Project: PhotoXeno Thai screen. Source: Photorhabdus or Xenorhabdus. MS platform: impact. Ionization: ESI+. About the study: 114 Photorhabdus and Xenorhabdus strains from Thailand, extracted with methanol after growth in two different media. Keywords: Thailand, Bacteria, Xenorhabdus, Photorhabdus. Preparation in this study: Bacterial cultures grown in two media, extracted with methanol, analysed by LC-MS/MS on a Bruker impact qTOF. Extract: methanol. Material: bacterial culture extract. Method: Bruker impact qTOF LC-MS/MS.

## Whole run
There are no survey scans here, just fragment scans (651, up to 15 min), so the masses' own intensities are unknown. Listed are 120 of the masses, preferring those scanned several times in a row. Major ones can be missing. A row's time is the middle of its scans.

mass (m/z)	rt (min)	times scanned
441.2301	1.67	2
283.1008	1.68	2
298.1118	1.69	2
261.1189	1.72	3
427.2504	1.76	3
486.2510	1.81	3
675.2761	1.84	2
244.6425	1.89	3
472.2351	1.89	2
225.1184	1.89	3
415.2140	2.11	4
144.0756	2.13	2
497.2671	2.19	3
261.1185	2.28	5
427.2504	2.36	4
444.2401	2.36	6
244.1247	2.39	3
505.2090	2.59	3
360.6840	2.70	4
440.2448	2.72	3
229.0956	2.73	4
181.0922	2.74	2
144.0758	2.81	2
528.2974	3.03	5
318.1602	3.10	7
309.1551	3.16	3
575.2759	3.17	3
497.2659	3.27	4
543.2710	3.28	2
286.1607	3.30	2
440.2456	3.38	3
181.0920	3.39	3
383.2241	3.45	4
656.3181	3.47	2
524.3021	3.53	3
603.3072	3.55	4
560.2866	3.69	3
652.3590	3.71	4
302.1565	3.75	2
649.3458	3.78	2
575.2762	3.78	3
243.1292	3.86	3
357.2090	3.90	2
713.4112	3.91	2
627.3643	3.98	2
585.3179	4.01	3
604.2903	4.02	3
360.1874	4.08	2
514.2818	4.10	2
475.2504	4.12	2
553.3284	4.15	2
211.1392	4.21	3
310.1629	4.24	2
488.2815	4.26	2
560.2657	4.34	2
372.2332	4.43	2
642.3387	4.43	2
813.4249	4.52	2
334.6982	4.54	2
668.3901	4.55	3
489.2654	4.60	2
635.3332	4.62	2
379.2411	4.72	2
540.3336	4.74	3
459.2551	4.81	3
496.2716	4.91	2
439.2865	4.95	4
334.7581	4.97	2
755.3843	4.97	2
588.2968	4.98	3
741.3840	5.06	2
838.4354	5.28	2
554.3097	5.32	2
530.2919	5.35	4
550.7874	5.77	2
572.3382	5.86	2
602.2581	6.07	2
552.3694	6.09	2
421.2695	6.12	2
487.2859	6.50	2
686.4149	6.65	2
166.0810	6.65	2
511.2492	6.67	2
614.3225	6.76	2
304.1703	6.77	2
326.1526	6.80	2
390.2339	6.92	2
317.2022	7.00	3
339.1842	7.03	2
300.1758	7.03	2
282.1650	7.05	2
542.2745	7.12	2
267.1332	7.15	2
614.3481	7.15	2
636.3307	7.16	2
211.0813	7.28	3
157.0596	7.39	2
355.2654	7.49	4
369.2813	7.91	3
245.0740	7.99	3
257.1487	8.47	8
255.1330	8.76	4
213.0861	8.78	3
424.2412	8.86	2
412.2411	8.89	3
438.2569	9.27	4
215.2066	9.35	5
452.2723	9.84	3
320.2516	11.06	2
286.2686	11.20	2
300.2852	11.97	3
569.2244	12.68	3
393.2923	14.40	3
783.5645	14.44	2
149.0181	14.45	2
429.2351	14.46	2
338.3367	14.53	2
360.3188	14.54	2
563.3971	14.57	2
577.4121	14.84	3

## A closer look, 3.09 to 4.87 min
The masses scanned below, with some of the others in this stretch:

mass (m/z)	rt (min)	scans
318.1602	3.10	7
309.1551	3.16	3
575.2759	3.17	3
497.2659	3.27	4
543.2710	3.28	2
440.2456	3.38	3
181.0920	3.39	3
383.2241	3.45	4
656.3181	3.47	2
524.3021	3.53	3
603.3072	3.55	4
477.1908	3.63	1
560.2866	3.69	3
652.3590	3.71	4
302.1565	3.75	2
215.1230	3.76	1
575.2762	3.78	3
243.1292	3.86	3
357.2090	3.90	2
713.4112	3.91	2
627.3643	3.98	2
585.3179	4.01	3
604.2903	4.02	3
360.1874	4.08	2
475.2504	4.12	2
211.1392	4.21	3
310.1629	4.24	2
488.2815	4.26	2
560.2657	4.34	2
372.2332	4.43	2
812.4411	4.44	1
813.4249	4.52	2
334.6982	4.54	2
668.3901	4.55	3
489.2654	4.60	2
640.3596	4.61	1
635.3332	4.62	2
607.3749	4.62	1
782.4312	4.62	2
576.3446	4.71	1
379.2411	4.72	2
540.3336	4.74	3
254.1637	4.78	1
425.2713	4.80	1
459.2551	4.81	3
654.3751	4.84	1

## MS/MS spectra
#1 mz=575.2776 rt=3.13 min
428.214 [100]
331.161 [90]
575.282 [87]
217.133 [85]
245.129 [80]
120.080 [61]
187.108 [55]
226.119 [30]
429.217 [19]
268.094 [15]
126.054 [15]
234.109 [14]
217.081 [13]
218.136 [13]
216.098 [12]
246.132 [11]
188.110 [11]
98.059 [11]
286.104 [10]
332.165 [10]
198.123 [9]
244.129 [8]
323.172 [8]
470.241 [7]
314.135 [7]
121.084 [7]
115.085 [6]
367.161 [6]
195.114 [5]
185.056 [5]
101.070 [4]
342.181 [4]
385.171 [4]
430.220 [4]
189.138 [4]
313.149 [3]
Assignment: Likely NC(=O)CCC(NC(=O)C1CCCN1C(=O)C1CCCN1C(=O)C(N)Cc1ccccc1)C(=O)NC(CO)C(=O)O or a close isomer (C27H38N6O8, [M+H]+). Class: Polypeptides.
Fragment ions:
575.282 C27H39N6O8+ precursor
470.241 C24H32N5O5+
217.133 C13H17N2O+
216.098 C8H14N3O4+
198.123 C9H16N3O2+
187.108 C8H15N2O3+
126.054 C6H8NO2+
115.085 C5H11N2O+
101.070 C4H9N2O+
98.059 C5H8NO+

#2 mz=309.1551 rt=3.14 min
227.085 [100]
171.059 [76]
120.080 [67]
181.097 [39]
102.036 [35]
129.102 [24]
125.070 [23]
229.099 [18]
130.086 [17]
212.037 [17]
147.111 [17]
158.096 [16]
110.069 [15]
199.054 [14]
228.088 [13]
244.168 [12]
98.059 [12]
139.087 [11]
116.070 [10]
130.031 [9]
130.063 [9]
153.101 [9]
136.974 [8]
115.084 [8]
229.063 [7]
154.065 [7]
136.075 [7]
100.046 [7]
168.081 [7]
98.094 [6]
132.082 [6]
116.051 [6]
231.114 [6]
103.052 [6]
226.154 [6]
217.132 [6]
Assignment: Ion formula probably C14H21N4O4+. Another ion of the same compound would help confirm this.

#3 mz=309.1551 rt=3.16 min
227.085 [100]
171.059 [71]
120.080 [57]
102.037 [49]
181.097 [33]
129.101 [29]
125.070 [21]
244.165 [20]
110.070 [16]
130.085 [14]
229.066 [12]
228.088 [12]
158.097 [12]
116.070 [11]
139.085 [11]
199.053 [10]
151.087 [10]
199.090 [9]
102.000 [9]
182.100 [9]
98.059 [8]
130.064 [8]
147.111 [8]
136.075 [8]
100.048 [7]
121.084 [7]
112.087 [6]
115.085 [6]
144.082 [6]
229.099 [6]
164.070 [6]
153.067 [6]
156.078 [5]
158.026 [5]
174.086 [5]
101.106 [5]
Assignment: Ion formula probably C14H21N4O4+. Another ion of the same compound would help confirm this. Some main peaks are unassigned, so the spectrum may be mixed.

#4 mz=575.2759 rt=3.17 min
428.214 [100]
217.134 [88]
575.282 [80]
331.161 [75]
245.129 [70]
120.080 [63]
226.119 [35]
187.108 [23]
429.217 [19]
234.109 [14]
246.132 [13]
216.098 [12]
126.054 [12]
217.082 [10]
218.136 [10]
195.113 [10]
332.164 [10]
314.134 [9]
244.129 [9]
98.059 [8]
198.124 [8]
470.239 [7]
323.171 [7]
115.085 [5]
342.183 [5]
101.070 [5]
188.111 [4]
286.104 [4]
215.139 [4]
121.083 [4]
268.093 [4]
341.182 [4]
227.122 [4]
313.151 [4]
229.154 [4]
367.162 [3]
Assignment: Likely NC(=O)CCC(NC(=O)C1CCCN1C(=O)C1CCCN1C(=O)C(N)Cc1ccccc1)C(=O)NC(CO)C(=O)O or a close isomer (C27H38N6O8, [M+H]+).
Fragment ions:
575.282 C27H39N6O8+ precursor
470.239 C24H32N5O5+
217.134 C13H17N2O+
216.098 C8H14N3O4+
215.139 C10H19N2O3+
195.113 C10H15N2O2+
187.108 C8H15N2O3+
126.054 C6H8NO2+
115.085 C5H11N2O+
101.070 C4H9N2O+
98.059 C5H8NO+

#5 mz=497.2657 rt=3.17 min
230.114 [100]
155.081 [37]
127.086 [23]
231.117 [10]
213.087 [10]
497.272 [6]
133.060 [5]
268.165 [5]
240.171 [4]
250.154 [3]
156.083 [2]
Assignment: [M+H]+ of C22H36N6O7; a weak lead is CCC(C)C(NC(=O)C1CCCN1C(=O)CN)C(=O)N1CCCC1C(=O)NC(CC(N)=O)C(=O)O or something close to it.
Fragment ions:
497.272 C22H37N6O7+ precursor
155.081 C7H11N2O2+
133.060 C4H9N2O3+
127.086 C6H11N2O+

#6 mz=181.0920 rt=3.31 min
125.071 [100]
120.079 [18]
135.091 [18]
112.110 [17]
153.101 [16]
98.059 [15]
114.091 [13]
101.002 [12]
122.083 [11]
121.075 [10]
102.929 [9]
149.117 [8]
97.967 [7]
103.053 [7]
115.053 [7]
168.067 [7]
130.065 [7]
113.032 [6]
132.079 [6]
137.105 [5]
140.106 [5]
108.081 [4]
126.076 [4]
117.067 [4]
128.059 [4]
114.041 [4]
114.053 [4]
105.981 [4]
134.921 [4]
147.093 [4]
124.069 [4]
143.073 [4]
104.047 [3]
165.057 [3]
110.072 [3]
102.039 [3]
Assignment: Low-mass fragments fit 112.110 C7H14N+. No formula scored well. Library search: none.

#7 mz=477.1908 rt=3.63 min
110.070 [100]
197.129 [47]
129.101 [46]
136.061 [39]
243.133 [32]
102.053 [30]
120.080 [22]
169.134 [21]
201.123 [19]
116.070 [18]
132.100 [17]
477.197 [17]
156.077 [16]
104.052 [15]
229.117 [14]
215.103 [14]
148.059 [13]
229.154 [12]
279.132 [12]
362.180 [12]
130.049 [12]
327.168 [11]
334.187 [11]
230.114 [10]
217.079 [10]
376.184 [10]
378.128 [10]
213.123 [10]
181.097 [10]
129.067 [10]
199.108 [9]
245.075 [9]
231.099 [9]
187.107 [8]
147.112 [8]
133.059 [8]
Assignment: Ion C20H30N4NaO8+, likely [M+Na]+ of C20H30N4O8; structure open. Another ion of the same compound would help confirm this.
Fragment ions:
477.197 C20H30N4NaO8+ precursor
169.134 C9H17N2O+
148.059 C5H10NO4+
136.061 C4H10NO4+
133.059 C4H9N2O3+
132.100 C6H14NO2+
130.049 C5H8NO3+
129.101 C6H13N2O+
116.070 C5H10NO2+
110.070 C5H8N3+
102.053 C4H8NO2+

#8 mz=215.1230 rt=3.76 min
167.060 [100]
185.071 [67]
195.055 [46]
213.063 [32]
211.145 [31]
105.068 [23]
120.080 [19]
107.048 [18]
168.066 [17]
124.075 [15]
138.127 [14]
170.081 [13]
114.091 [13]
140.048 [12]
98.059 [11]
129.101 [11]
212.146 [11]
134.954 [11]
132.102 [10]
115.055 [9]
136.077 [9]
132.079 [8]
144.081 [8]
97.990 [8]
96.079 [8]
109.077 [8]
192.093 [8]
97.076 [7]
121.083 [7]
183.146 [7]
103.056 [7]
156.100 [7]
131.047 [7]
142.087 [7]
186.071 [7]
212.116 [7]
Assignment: Low-mass fragments fit 138.127 C9H16N+, 109.077 C6H9N2+, 97.076 C5H9N2+. No formula scored well. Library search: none.

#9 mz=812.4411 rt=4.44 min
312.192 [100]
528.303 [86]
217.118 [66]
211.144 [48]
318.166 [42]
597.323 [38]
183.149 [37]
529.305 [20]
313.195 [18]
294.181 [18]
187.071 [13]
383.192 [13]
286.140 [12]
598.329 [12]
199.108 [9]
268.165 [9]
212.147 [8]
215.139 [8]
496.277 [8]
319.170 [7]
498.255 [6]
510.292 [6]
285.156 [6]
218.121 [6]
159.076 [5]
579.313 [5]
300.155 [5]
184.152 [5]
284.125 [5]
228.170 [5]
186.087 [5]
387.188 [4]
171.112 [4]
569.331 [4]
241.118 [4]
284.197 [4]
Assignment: Ion C36H62N9O12+, likely [M+H]+ of C36H61N9O12; structure open.
Fragment ions:
228.170 C11H22N3O2+
215.139 C10H19N2O3+
211.144 C11H19N2O2+
199.108 C9H15N2O3+
186.087 C7H12N3O3+
183.149 C10H19N2O+
171.112 C8H15N2O2+
159.076 C6H11N2O3+

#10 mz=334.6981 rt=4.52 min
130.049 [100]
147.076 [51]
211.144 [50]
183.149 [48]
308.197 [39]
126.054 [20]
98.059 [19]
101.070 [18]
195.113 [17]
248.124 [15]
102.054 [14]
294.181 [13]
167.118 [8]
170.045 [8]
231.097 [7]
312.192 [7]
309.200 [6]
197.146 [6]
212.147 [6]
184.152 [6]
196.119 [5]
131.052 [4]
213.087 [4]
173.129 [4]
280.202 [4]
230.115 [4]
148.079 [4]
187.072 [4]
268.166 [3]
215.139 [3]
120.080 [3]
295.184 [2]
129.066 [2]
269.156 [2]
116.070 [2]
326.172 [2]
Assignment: Low-mass fragments fit 102.054 C4H8NO2+, 101.070 C4H9N2O+. No formula scored well. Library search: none.

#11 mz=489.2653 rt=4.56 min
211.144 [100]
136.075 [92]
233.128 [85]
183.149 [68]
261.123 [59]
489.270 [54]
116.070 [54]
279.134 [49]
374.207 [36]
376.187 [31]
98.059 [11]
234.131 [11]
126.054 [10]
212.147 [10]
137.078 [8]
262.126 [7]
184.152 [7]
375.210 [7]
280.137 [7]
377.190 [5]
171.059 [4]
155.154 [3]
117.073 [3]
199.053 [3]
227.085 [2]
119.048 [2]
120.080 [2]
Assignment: [M+H]+ of C25H36N4O6; a weak lead is CC(C)CC(N)C(=O)N1CCCC1C(=O)NC(Cc1ccc(O)cc1)C(=O)N1CCCC1C(=O)O or something close to it.
Structure candidates for C25H36N4O6 [M+H]+, most likely first:
CC(C)CC(N)C(=O)N1CCCC1C(=O)NC(Cc1ccc(O)cc1)C(=O)N1CCCC1C(=O)O, p=0.34
CCC(C)C(N)C(=O)N1CCCC1C(=O)NC(Cc1ccc(O)cc1)C(=O)N1CCCC1C(=O)O (in silico), p=0.06
not listed, p=0.60
Fragment ions:
489.270 C25H37N4O6+ precursor
374.207 C20H28N3O4+
233.128 C13H17N2O2+
211.144 C11H19N2O2+
183.149 C10H19N2O+
171.059 C3H11N2O6+
136.075 C8H10NO+
126.054 C6H8NO2+
116.070 C5H10NO2+
98.059 C5H8NO+

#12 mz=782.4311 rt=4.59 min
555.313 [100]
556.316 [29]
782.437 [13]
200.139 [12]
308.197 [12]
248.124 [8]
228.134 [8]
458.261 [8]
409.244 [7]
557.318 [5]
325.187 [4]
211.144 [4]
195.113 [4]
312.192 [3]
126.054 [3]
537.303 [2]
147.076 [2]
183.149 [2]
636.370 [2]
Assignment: [M+H]+ of C35H59N9O11; a weak lead is CCC(C)C(NC(=O)C(N)CC(N)=O)C(=O)N1CCCC1C(=O)N1CCCC1C(=O)NC(CC(C)C)C(=O)NC(C(=O)NC(CCC(N)=O)C(=O)O)C(C)O or something close to it. Class: Polypeptides.
Structure candidates for C35H59N9O11 [M+H]+, most likely first:
CCC(C)C(NC(=O)C(N)CC(N)=O)C(=O)N1CCCC1C(=O)N1CCCC1C(=O)NC(CC(C)C)C(=O)NC(C(=O)NC(CCC(N)=O)C(=O)O)C(C)O, p=0.26
not listed, p=0.74
Fragment ions:
782.437 C35H60N9O11+ precursor
200.139 C9H18N3O2+

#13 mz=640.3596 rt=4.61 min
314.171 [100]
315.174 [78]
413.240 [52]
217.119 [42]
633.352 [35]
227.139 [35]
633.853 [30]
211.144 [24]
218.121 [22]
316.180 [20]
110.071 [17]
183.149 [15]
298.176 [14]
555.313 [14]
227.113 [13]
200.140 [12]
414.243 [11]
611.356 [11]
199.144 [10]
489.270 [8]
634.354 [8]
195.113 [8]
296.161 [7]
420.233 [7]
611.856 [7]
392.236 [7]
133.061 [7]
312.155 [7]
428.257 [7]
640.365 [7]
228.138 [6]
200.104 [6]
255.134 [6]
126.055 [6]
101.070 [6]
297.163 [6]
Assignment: Ion C29H50N7O9+, likely [M+H]+ of C29H49N7O9; structure open.
Fragment ions:
640.365 C29H50N7O9+ precursor
555.313 C25H43N6O8+
489.270 C25H37N4O6+
227.139 C11H19N2O3+
218.121 C7H16N5O3+
211.144 C11H19N2O2+
199.144 C10H19N2O2+
195.113 C10H15N2O2+
183.149 C10H19N2O+
133.061 C4H9N2O3+
126.055 C6H8NO2+
110.071 C5H8N3+
101.070 C4H9N2O+

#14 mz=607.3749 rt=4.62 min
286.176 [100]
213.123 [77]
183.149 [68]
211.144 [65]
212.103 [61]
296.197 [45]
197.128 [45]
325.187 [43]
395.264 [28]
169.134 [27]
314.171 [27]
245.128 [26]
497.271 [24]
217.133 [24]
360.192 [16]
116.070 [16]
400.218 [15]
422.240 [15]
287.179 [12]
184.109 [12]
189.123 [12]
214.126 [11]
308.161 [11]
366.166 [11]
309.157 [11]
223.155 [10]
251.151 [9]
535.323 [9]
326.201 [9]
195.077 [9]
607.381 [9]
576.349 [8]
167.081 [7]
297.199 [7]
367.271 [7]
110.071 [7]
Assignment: [M+H]+ of C30H50N6O7; a weak lead is CC(C)C(NC(=O)C1CCCN1)C(=O)NC(C(=O)NC(C(=O)N1CCCC1C(=O)N1CCCC1C(=O)O)C(C)C)C(C)C or something close to it.
Structure candidates for C30H50N6O7 [M+H]+, most likely first:
CC(C)C(NC(=O)C1CCCN1)C(=O)NC(C(=O)NC(C(=O)N1CCCC1C(=O)N1CCCC1C(=O)O)C(C)C)C(C)C, p=0.21
CC(C)C(N)C(=O)N1CCCC1C(=O)NC(C(=O)NC(C(=O)N1CCCC1C(=O)N1CCCC1C(=O)O)C(C)C)C(C)C (in silico), p=0.06
not listed, p=0.73
Fragment ions:
607.381 C30H51N6O7+ precursor
535.323 C26H43N6O6+
422.240 C20H32N5O5+
366.166 C17H24N3O6+
360.192 C19H26N3O4+
326.201 C11H28N5O6+
217.133 C13H17N2O+
213.123 C10H17N2O3+
212.103 C9H14N3O3+
211.144 C11H19N2O2+
197.128 C10H17N2O2+
189.123 C8H17N2O3+
183.149 C10H19N2O+
169.134 C9H17N2O+
167.081 C8H11N2O2+
116.070 C5H10NO2+
110.071 C5H8N3+

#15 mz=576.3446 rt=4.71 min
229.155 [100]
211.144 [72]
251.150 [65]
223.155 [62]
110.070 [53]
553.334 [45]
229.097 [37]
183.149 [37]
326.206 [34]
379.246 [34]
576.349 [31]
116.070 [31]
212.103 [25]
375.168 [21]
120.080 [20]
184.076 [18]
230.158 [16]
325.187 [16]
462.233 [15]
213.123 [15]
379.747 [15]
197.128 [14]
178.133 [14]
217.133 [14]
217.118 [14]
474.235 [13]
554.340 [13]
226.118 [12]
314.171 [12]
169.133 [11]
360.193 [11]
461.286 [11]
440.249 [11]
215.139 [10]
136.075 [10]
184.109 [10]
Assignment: [M+H]+ of C28H45N7O6; a weak lead is CC(C)CC(NC(=O)C1CCCN1C(=O)C(CC(C)C)NC(=O)C(N)Cc1cnc[nH]1)C(=O)N1CCCC1C(=O)O or something close to it. Class: Polypeptides.
Fragment ions:
576.349 C28H46N7O6+ precursor
474.235 C23H32N5O6+
462.233 C22H32N5O6+
375.168 C18H23N4O5+
226.118 C10H16N3O3+
217.133 C13H17N2O+
215.139 C10H19N2O3+
213.123 C10H17N2O3+
211.144 C11H19N2O2+
197.128 C10H17N2O2+
183.149 C10H19N2O+
178.133 C10H16N3+
169.133 C9H17N2O+
136.075 C8H10NO+
116.070 C5H10NO2+
110.070 C5H8N3+

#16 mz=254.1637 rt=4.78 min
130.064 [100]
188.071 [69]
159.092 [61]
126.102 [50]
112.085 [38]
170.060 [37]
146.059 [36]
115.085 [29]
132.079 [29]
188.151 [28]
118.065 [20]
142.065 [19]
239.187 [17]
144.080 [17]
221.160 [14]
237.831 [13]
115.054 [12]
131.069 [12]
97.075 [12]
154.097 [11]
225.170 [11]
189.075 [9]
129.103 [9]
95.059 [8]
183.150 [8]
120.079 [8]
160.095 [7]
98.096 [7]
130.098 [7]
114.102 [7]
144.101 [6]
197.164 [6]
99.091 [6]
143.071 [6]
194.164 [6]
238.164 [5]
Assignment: Low-mass fragments fit 99.091 C5H11N2+, 98.096 C6H12N+. No formula scored well. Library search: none.

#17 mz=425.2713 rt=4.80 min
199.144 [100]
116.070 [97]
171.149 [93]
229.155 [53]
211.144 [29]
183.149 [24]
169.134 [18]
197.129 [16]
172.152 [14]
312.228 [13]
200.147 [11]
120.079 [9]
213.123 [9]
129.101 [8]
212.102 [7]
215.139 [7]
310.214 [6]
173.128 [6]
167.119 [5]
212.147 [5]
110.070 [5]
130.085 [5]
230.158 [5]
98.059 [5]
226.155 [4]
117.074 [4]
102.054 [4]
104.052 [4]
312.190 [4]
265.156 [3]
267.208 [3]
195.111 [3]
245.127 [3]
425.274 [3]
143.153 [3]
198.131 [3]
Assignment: Ion C21H37N4O5+, likely [M+H]+ of C21H36N4O5; structure open. This scan alone may not settle the call.
Structure candidates for C21H36N4O5 [M+H]+, most likely first:
CC(C)CC(N)C(=O)N1CCCC1C(=O)NC(C(=O)N1CCCC1C(=O)O)C(C)C (in silico), p=0.12
CCC(C)C(N)C(=O)N1CCCC1C(=O)NC(C(=O)N1CCCC1C(=O)O)C(C)C (in silico), p=0.04
not listed, p=0.84
Fragment ions:
425.274 C21H37N4O5+ precursor
312.228 C16H30N3O3+
229.155 C11H21N2O3+
226.155 C11H20N3O2+
213.123 C10H17N2O3+
212.102 C9H14N3O3+
211.144 C11H19N2O2+
199.144 C10H19N2O2+
197.129 C10H17N2O2+
183.149 C10H19N2O+
173.128 C8H17N2O2+
171.149 C9H19N2O+
169.134 C9H17N2O+
130.085 C6H12NO2+
129.101 C6H13N2O+
116.070 C5H10NO2+
110.070 C5H8N3+
98.059 C5H8NO+

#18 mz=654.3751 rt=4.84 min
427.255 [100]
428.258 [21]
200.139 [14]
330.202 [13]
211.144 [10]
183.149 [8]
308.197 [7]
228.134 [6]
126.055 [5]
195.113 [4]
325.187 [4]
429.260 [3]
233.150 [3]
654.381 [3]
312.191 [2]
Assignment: [M+H]+ of C30H51N7O9; a weak lead is CCC(C)C(NC(=O)C(N)CC(N)=O)C(=O)N1CCCC1C(=O)N1CCCC1C(=O)NC(CC(C)C)C(=O)NC(C(=O)O)C(C)O or something close to it.
Structure candidates for C30H51N7O9 [M+H]+, most likely first:
CCC(C)C(NC(=O)C(N)CC(N)=O)C(=O)N1CCCC1C(=O)N1CCCC1C(=O)NC(CC(C)C)C(=O)NC(C(=O)O)C(C)O, p=0.37
CC(C)CC(NC(=O)C1CCCN1C(=O)C1CCCN1C(=O)C(CC(C)C)NC(=O)C(N)CC(N)=O)C(=O)NC(C(=O)O)C(C)O, p=0.06
not listed, p=0.57
Fragment ions:
654.381 C30H52N7O9+ precursor
211.144 C11H19N2O2+
200.139 C9H18N3O2+
183.149 C10H19N2O+
126.055 C6H8NO2+

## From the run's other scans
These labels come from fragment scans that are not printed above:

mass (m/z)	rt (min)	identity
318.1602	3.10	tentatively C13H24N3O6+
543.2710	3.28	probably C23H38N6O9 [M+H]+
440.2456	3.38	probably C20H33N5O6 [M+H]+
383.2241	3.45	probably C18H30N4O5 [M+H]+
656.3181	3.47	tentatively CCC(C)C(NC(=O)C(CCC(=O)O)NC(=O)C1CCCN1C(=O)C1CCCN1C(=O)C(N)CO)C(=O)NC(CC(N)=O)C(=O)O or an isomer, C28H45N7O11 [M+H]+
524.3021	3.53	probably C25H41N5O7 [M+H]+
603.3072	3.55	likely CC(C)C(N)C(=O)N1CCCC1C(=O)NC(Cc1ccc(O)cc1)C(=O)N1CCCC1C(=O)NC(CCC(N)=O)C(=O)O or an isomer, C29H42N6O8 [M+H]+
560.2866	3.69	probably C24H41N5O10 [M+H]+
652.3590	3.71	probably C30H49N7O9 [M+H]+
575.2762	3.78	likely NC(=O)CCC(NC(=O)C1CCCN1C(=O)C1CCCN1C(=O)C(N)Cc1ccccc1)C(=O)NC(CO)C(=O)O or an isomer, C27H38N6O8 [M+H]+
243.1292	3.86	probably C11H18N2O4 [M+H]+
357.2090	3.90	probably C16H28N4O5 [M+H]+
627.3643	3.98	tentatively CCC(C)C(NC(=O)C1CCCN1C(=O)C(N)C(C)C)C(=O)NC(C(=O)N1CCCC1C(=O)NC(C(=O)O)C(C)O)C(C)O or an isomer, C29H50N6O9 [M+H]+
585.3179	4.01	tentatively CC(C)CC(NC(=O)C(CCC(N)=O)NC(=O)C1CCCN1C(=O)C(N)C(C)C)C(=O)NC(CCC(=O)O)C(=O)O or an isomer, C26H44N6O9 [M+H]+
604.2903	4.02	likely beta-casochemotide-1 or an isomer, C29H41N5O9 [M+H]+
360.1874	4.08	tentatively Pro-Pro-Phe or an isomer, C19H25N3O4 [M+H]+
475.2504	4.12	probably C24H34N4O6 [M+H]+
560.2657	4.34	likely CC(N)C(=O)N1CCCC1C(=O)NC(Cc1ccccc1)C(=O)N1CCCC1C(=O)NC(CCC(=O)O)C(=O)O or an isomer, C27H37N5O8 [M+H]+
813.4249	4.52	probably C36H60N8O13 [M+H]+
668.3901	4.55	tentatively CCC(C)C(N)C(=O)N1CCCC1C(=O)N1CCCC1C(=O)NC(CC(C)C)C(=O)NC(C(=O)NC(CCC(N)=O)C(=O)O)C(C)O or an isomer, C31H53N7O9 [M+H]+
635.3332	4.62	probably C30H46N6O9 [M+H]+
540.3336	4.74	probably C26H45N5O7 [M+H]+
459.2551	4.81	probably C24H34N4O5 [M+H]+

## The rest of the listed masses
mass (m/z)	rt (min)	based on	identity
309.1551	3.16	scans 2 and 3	tentatively C14H21N4O4+
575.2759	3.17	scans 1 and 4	likely NC(=O)CCC(NC(=O)C1CCCN1C(=O)C1CCCN1C(=O)C(N)Cc1ccccc1)C(=O)NC(CO)C(=O)O or an isomer, C27H38N6O8 [M+H]+
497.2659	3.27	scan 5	tentatively CCC(C)C(NC(=O)C1CCCN1C(=O)CN)C(=O)N1CCCC1C(=O)NC(CC(N)=O)C(=O)O or an isomer, C22H36N6O7 [M+H]+
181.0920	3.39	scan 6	unknown
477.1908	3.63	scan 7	probably C20H30N4O8 [M+Na]+
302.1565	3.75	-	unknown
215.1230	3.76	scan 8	unknown
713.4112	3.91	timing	probably [2M+H]+ of the molecule that gives 357.2090 (C16H28N4O5)
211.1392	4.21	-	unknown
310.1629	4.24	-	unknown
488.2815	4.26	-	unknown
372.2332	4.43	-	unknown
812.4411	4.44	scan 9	probably C36H61N9O12 [M+H]+
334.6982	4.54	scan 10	unknown
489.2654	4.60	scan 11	tentatively CC(C)CC(N)C(=O)N1CCCC1C(=O)NC(Cc1ccc(O)cc1)C(=O)N1CCCC1C(=O)O or an isomer, C25H36N4O6 [M+H]+
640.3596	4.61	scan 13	probably C29H49N7O9 [M+H]+
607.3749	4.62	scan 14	tentatively CC(C)C(NC(=O)C1CCCN1)C(=O)NC(C(=O)NC(C(=O)N1CCCC1C(=O)N1CCCC1C(=O)O)C(C)C)C(C)C or an isomer, C30H50N6O7 [M+H]+
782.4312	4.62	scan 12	tentatively CCC(C)C(NC(=O)C(N)CC(N)=O)C(=O)N1CCCC1C(=O)N1CCCC1C(=O)NC(CC(C)C)C(=O)NC(C(=O)NC(CCC(N)=O)C(=O)O)C(C)O or an isomer, C35H59N9O11 [M+H]+
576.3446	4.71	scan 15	tentatively CC(C)CC(NC(=O)C1CCCN1C(=O)C(CC(C)C)NC(=O)C(N)Cc1cnc[nH]1)C(=O)N1CCCC1C(=O)O or an isomer, C28H45N7O6 [M+H]+
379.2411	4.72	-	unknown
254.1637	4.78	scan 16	unknown
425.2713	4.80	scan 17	probably C21H36N4O5 [M+H]+
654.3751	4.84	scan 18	tentatively CCC(C)C(NC(=O)C(N)CC(N)=O)C(=O)N1CCCC1C(=O)N1CCCC1C(=O)NC(CC(C)C)C(=O)NC(C(=O)O)C(C)O or an isomer, C30H51N7O9 [M+H]+

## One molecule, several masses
- At 3.90 min, 2 masses probably come from one molecule, C16H28N4O5: 357.2090 [M+H]+ and 713.4112 [2M+H]+.